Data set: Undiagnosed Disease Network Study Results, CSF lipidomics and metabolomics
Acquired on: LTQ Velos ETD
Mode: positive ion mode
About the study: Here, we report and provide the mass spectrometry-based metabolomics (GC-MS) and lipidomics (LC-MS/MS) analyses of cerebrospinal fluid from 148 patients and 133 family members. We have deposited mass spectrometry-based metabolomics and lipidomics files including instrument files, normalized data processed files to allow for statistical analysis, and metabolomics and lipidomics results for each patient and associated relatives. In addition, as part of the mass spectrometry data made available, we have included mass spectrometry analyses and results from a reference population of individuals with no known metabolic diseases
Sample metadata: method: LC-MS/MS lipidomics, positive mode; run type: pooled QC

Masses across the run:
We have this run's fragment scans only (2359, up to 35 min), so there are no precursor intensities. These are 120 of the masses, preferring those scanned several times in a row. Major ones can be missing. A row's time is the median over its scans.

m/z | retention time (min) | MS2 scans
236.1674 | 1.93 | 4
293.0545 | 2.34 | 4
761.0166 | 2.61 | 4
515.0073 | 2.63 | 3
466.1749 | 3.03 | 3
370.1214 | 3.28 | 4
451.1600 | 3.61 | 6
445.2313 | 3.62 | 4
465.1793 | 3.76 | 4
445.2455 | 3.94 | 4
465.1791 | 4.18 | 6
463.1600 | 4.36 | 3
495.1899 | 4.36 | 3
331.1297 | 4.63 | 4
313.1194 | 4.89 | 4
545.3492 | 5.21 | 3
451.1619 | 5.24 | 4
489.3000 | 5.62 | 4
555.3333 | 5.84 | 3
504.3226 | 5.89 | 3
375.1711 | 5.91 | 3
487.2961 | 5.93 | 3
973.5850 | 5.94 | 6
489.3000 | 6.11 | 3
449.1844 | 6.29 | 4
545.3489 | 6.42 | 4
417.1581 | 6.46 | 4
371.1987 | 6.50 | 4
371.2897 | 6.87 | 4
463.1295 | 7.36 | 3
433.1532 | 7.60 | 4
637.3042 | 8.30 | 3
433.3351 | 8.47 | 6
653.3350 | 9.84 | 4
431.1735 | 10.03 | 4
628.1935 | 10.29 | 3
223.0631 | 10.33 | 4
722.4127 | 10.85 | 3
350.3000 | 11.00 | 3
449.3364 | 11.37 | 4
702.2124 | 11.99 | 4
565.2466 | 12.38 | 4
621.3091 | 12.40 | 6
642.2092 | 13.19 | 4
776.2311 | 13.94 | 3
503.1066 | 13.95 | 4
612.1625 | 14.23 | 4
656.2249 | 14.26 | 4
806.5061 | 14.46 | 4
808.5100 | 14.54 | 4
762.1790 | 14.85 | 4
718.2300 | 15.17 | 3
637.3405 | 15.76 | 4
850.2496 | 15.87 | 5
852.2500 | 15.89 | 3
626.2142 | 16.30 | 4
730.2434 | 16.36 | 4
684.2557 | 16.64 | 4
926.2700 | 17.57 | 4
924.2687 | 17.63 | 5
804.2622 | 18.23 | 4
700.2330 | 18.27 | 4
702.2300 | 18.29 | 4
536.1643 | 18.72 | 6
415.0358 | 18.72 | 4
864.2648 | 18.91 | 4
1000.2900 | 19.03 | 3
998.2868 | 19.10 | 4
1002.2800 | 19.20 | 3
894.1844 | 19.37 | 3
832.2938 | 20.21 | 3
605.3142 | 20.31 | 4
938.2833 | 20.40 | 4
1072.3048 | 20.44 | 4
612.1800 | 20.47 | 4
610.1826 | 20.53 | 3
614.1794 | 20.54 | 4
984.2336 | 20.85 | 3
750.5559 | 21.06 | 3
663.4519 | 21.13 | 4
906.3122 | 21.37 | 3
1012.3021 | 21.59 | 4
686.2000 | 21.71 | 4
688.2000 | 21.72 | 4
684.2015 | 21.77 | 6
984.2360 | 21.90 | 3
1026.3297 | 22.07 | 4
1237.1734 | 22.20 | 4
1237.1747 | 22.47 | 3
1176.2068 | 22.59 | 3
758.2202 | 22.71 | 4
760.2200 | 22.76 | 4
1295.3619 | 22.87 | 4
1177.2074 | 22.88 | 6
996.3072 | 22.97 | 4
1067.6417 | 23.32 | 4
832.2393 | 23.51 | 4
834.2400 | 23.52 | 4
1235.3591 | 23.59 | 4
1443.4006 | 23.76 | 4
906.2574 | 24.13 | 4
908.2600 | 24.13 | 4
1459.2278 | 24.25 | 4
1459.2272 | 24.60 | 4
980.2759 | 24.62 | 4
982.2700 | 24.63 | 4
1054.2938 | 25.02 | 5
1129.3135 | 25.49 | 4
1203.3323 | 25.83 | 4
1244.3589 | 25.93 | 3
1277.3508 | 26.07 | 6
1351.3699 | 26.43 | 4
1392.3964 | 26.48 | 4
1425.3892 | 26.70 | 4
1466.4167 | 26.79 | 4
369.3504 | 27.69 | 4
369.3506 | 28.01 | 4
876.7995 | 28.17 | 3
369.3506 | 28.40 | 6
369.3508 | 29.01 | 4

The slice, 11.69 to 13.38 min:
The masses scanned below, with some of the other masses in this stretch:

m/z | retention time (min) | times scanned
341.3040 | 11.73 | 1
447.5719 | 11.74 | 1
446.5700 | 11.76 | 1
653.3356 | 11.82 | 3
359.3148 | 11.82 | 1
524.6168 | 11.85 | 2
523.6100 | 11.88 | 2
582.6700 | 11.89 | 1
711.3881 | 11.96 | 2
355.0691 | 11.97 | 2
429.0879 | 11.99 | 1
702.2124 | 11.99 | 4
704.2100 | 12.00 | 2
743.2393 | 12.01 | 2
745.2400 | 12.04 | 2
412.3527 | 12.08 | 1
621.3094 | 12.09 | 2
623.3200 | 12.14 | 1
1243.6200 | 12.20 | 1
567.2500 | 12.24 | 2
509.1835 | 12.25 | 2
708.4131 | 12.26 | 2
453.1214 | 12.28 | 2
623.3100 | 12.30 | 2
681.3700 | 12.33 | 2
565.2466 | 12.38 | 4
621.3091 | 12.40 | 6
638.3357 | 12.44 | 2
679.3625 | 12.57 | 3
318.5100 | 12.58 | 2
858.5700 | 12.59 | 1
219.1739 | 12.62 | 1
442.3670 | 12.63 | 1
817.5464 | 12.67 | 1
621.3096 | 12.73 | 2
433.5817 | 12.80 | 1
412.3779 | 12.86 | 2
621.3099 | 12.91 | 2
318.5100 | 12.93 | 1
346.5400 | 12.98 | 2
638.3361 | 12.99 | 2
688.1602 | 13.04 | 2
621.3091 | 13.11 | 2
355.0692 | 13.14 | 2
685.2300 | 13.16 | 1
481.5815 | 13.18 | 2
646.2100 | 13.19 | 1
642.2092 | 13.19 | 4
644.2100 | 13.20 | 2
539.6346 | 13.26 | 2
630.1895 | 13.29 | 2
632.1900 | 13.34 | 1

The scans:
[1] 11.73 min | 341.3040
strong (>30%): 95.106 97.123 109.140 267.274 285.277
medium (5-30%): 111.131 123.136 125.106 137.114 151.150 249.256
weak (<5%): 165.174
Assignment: Ion formula probably C21H41O3+.

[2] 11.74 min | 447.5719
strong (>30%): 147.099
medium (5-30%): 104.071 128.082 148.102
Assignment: Low-mass fragments fit 128.082 C5H10N3O+, 104.071 C4H10NO2+.

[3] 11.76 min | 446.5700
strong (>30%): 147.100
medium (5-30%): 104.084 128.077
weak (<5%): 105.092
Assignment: Reads as siloxane background ion. This scan alone may not settle the call.

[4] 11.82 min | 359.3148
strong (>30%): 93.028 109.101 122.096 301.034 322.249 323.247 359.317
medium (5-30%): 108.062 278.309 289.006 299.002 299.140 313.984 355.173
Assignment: Composition C21H43O4+; not identified further. This scan alone may not settle the call.

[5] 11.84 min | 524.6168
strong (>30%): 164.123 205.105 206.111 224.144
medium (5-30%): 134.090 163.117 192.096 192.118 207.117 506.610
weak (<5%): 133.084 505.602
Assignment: Reads as inorganic or metal-containing ion. This scan alone may not settle the call.

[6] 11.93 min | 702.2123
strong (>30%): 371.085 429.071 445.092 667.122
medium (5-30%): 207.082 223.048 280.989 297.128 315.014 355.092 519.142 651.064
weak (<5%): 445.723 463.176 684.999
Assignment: Reads as siloxane background ion. This scan alone may not settle the call.

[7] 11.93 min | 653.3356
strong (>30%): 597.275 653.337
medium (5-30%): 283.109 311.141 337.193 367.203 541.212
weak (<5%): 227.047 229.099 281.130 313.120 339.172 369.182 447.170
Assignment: Precursor loses C4H8 to 597.275. Formula candidates: C34H55O8P2+ 0.74. Top candidate: [M+H]+ of C34H54O8P2. Under C34H55O8P2+: assigned ions: 597.275 C30H47O8P2+, 541.212 C26H39O8P2+, 447.170 C20H33O7P2+, 369.182 C19H30O5P+, 367.203 C20H32O4P+, 339.172 C18H28O4P+, 337.193 C19H30O3P+, 313.120 C15H22O5P+, 311.141 C16H24O4P+, 283.109 C14H20O4P+, 281.130 C15H22O3P+, 229.099 C11H18O3P+, 227.047 C10H12O4P+.

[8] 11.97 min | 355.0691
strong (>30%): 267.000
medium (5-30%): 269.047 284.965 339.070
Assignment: Reads as siloxane background ion.

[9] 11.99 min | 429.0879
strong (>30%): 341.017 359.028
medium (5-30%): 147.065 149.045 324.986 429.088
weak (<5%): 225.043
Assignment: Reads as siloxane background ion.

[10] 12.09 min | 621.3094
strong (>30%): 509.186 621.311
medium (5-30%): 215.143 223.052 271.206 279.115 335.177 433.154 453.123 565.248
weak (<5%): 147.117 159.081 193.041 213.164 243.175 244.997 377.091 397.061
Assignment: C33H51O7P2+; most likely C33H50O7P2 as [M+H]+. No structure assigned. Class: Benzene and substituted derivatives.
Assigned peaks: 621.311 = C33H51O7P2+ precursor; 565.248 = C29H43O7P2+ (loss of C4H8); 509.186 = C25H35O7P2+; 453.123 = C21H27O7P2+; 433.154 = C19H31O7P2+; 397.061 = C17H19O7P2+; 377.091 = C15H23O7P2+; 335.177 = C19H28O3P+; 279.115 = C15H20O3P+; 271.206 = C19H27O+; 244.997 = C5H11O7P2+; 243.175 = C17H23O+; 223.052 = C11H12O3P+; 215.143 = C15H19O+; 213.164 = C16H21+; 159.081 = C11H11O+; 147.117 = C11H15+

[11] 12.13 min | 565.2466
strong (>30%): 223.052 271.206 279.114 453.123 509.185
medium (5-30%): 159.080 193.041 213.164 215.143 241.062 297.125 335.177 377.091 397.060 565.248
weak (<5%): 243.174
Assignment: Ion formula probably C29H43O7P2+.
Assigned peaks: 565.248 = C29H43O7P2+ precursor; 509.185 = C25H35O7P2+ (loss of C4H8); 453.123 = C21H27O7P2+; 397.060 = C17H19O7P2+; 377.091 = C15H23O7P2+; 335.177 = C19H28O3P+; 297.125 = C15H22O4P+; 279.114 = C15H20O3P+; 271.206 = C19H27O+; 243.174 = C17H23O+; 241.062 = C11H14O4P+; 223.052 = C11H12O3P+; 215.143 = C15H19O+; 213.164 = C16H21+; 159.080 = C11H11O+

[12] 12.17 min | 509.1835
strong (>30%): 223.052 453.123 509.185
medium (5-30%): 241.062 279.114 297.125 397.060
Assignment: Reads as metal adduct ion.

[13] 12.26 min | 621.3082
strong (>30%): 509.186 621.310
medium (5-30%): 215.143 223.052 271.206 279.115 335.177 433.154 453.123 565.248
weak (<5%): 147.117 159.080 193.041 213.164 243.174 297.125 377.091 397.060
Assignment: C33H51O7P2+; most likely C33H50O7P2 as [M+H]+. No structure assigned. Class: Benzene and substituted derivatives.
Assigned peaks: 621.310 = C33H51O7P2+ precursor; 565.248 = C29H43O7P2+ (loss of C4H8); 509.186 = C25H35O7P2+; 453.123 = C21H27O7P2+; 433.154 = C19H31O7P2+; 397.060 = C17H19O7P2+; 377.091 = C15H23O7P2+; 335.177 = C19H28O3P+; 297.125 = C15H22O4P+; 279.115 = C15H20O3P+; 271.206 = C19H27O+; 243.174 = C17H23O+; 223.052 = C11H12O3P+; 215.143 = C15H19O+; 213.164 = C16H21+; 159.080 = C11H11O+; 147.117 = C11H15+

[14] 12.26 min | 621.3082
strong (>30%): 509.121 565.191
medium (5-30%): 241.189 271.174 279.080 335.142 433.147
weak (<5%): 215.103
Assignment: Composition C33H51O7P2+; not identified further. This scan alone may not settle the call. Much of the strong signal is not assigned to this ion.

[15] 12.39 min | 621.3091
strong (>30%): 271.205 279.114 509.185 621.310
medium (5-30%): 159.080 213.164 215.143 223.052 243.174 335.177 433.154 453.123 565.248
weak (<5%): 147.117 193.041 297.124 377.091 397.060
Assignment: C33H51O7P2+; most likely C33H50O7P2 as [M+H]+. No structure assigned. Class: Benzene and substituted derivatives.
Assigned peaks: 621.310 = C33H51O7P2+ precursor; 565.248 = C29H43O7P2+ (loss of C4H8); 509.185 = C25H35O7P2+; 453.123 = C21H27O7P2+; 433.154 = C19H31O7P2+; 397.060 = C17H19O7P2+; 377.091 = C15H23O7P2+; 335.177 = C19H28O3P+; 297.124 = C15H22O4P+; 279.114 = C15H20O3P+; 271.205 = C19H27O+; 243.174 = C17H23O+; 223.052 = C11H12O3P+; 215.143 = C15H19O+; 213.164 = C16H21+; 159.080 = C11H11O+; 147.117 = C11H15+

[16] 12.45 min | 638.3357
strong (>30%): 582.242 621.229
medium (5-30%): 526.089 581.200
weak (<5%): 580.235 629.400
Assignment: Composition C33H54NO7P2+; not identified further. Another ion of the same compound would help confirm this. Much of the strong signal is not assigned to this ion.

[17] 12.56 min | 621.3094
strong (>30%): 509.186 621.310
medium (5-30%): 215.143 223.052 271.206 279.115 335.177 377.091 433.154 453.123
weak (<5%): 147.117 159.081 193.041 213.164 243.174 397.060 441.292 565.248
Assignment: C33H51O7P2+; most likely C33H50O7P2 as [M+H]+. No structure assigned. Class: Benzene and substituted derivatives.
Assigned peaks: 621.310 = C33H51O7P2+ precursor; 565.248 = C29H43O7P2+ (loss of C4H8); 509.186 = C25H35O7P2+; 453.123 = C21H27O7P2+; 433.154 = C19H31O7P2+; 397.060 = C17H19O7P2+; 377.091 = C15H23O7P2+; 335.177 = C19H28O3P+; 279.115 = C15H20O3P+; 271.206 = C19H27O+; 243.174 = C17H23O+; 223.052 = C11H12O3P+; 215.143 = C15H19O+; 213.164 = C16H21+; 159.081 = C11H11O+; 147.117 = C11H15+

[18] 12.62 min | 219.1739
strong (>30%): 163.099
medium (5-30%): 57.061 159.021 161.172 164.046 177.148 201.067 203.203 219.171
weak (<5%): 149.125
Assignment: Ion formula probably C15H23O+. This scan alone may not settle the call. Much of the strong signal is not assigned to this ion.

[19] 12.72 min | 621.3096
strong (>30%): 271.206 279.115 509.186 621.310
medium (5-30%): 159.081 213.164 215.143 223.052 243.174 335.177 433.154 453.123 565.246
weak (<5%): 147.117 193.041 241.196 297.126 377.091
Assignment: C33H51O7P2+; most likely C33H50O7P2 as [M+H]+. No structure assigned. Class: Benzene and substituted derivatives.
Assigned peaks: 621.310 = C33H51O7P2+ precursor; 565.246 = C29H43O7P2+ (loss of C4H8); 509.186 = C25H35O7P2+; 453.123 = C21H27O7P2+; 433.154 = C19H31O7P2+; 377.091 = C15H23O7P2+; 335.177 = C19H28O3P+; 297.126 = C15H22O4P+; 279.115 = C15H20O3P+; 271.206 = C19H27O+; 243.174 = C17H23O+; 241.196 = C18H25+; 223.052 = C11H12O3P+; 215.143 = C15H19O+; 213.164 = C16H21+; 159.081 = C11H11O+; 147.117 = C11H15+

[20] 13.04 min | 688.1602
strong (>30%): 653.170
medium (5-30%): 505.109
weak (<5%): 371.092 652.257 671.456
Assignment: Reads as siloxane background ion. This scan alone may not settle the call.

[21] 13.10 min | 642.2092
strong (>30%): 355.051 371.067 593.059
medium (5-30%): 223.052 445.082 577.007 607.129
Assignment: Reads as siloxane background ion. This scan alone may not settle the call.

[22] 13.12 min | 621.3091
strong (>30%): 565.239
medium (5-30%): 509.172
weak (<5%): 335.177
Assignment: Composition C33H51O7P2+; not identified further. This scan alone may not settle the call. Much of the strong signal is not assigned to this ion.

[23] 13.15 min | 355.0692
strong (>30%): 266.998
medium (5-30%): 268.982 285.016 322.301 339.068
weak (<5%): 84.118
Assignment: Reads as siloxane background ion.

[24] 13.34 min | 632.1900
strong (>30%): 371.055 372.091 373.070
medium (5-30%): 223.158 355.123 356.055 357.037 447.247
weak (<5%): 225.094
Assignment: Reads as siloxane background ion. This scan alone may not settle the call.

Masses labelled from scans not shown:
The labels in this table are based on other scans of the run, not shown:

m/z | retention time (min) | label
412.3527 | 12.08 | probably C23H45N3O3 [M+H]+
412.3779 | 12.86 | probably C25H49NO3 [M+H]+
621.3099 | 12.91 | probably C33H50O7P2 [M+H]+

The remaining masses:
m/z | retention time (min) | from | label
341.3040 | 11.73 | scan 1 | tentatively C21H41O3+
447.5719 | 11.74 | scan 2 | not assigned
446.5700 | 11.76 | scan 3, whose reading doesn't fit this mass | not assigned
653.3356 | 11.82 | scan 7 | not assigned
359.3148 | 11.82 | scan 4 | probably C21H43O4+
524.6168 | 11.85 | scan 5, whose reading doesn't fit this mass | not assigned
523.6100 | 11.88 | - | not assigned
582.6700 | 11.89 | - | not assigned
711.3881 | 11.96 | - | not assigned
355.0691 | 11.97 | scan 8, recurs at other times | probably a siloxane background ion (perhaps background, or a peak's tail)
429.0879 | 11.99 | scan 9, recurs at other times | probably a siloxane background ion (perhaps background, or a peak's tail)
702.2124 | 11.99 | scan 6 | probably a siloxane background ion
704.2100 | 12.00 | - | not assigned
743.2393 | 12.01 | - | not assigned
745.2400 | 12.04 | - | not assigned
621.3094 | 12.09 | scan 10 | probably C33H50O7P2 [M+H]+
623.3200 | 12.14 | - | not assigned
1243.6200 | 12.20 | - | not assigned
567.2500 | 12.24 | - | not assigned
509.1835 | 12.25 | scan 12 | probably a metal adduct ion
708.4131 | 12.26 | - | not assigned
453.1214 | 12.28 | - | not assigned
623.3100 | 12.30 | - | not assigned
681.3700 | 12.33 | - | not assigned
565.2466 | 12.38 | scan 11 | tentatively C29H43O7P2+
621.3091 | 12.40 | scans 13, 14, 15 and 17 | probably C33H50O7P2 [M+H]+
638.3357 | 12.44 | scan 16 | probably C33H54NO7P2+ (the spectrum may be mixed)
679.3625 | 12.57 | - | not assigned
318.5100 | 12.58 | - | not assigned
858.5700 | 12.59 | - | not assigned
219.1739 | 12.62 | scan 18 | tentatively C15H23O+ (the spectrum may be mixed)
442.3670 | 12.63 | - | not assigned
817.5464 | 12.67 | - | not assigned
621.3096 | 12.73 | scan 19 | probably C33H50O7P2 [M+H]+
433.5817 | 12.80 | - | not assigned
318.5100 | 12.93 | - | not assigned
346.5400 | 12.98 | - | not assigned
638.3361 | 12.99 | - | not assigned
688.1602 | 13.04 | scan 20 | probably a siloxane background ion
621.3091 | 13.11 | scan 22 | probably C33H51O7P2+ (the spectrum may be mixed)
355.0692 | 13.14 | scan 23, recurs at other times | probably a siloxane background ion (perhaps background, or a peak's tail)
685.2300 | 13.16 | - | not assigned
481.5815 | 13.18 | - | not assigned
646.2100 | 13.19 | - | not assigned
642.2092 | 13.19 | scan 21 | probably a siloxane background ion
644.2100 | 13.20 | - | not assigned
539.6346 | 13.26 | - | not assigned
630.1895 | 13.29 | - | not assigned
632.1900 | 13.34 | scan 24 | probably a siloxane background ion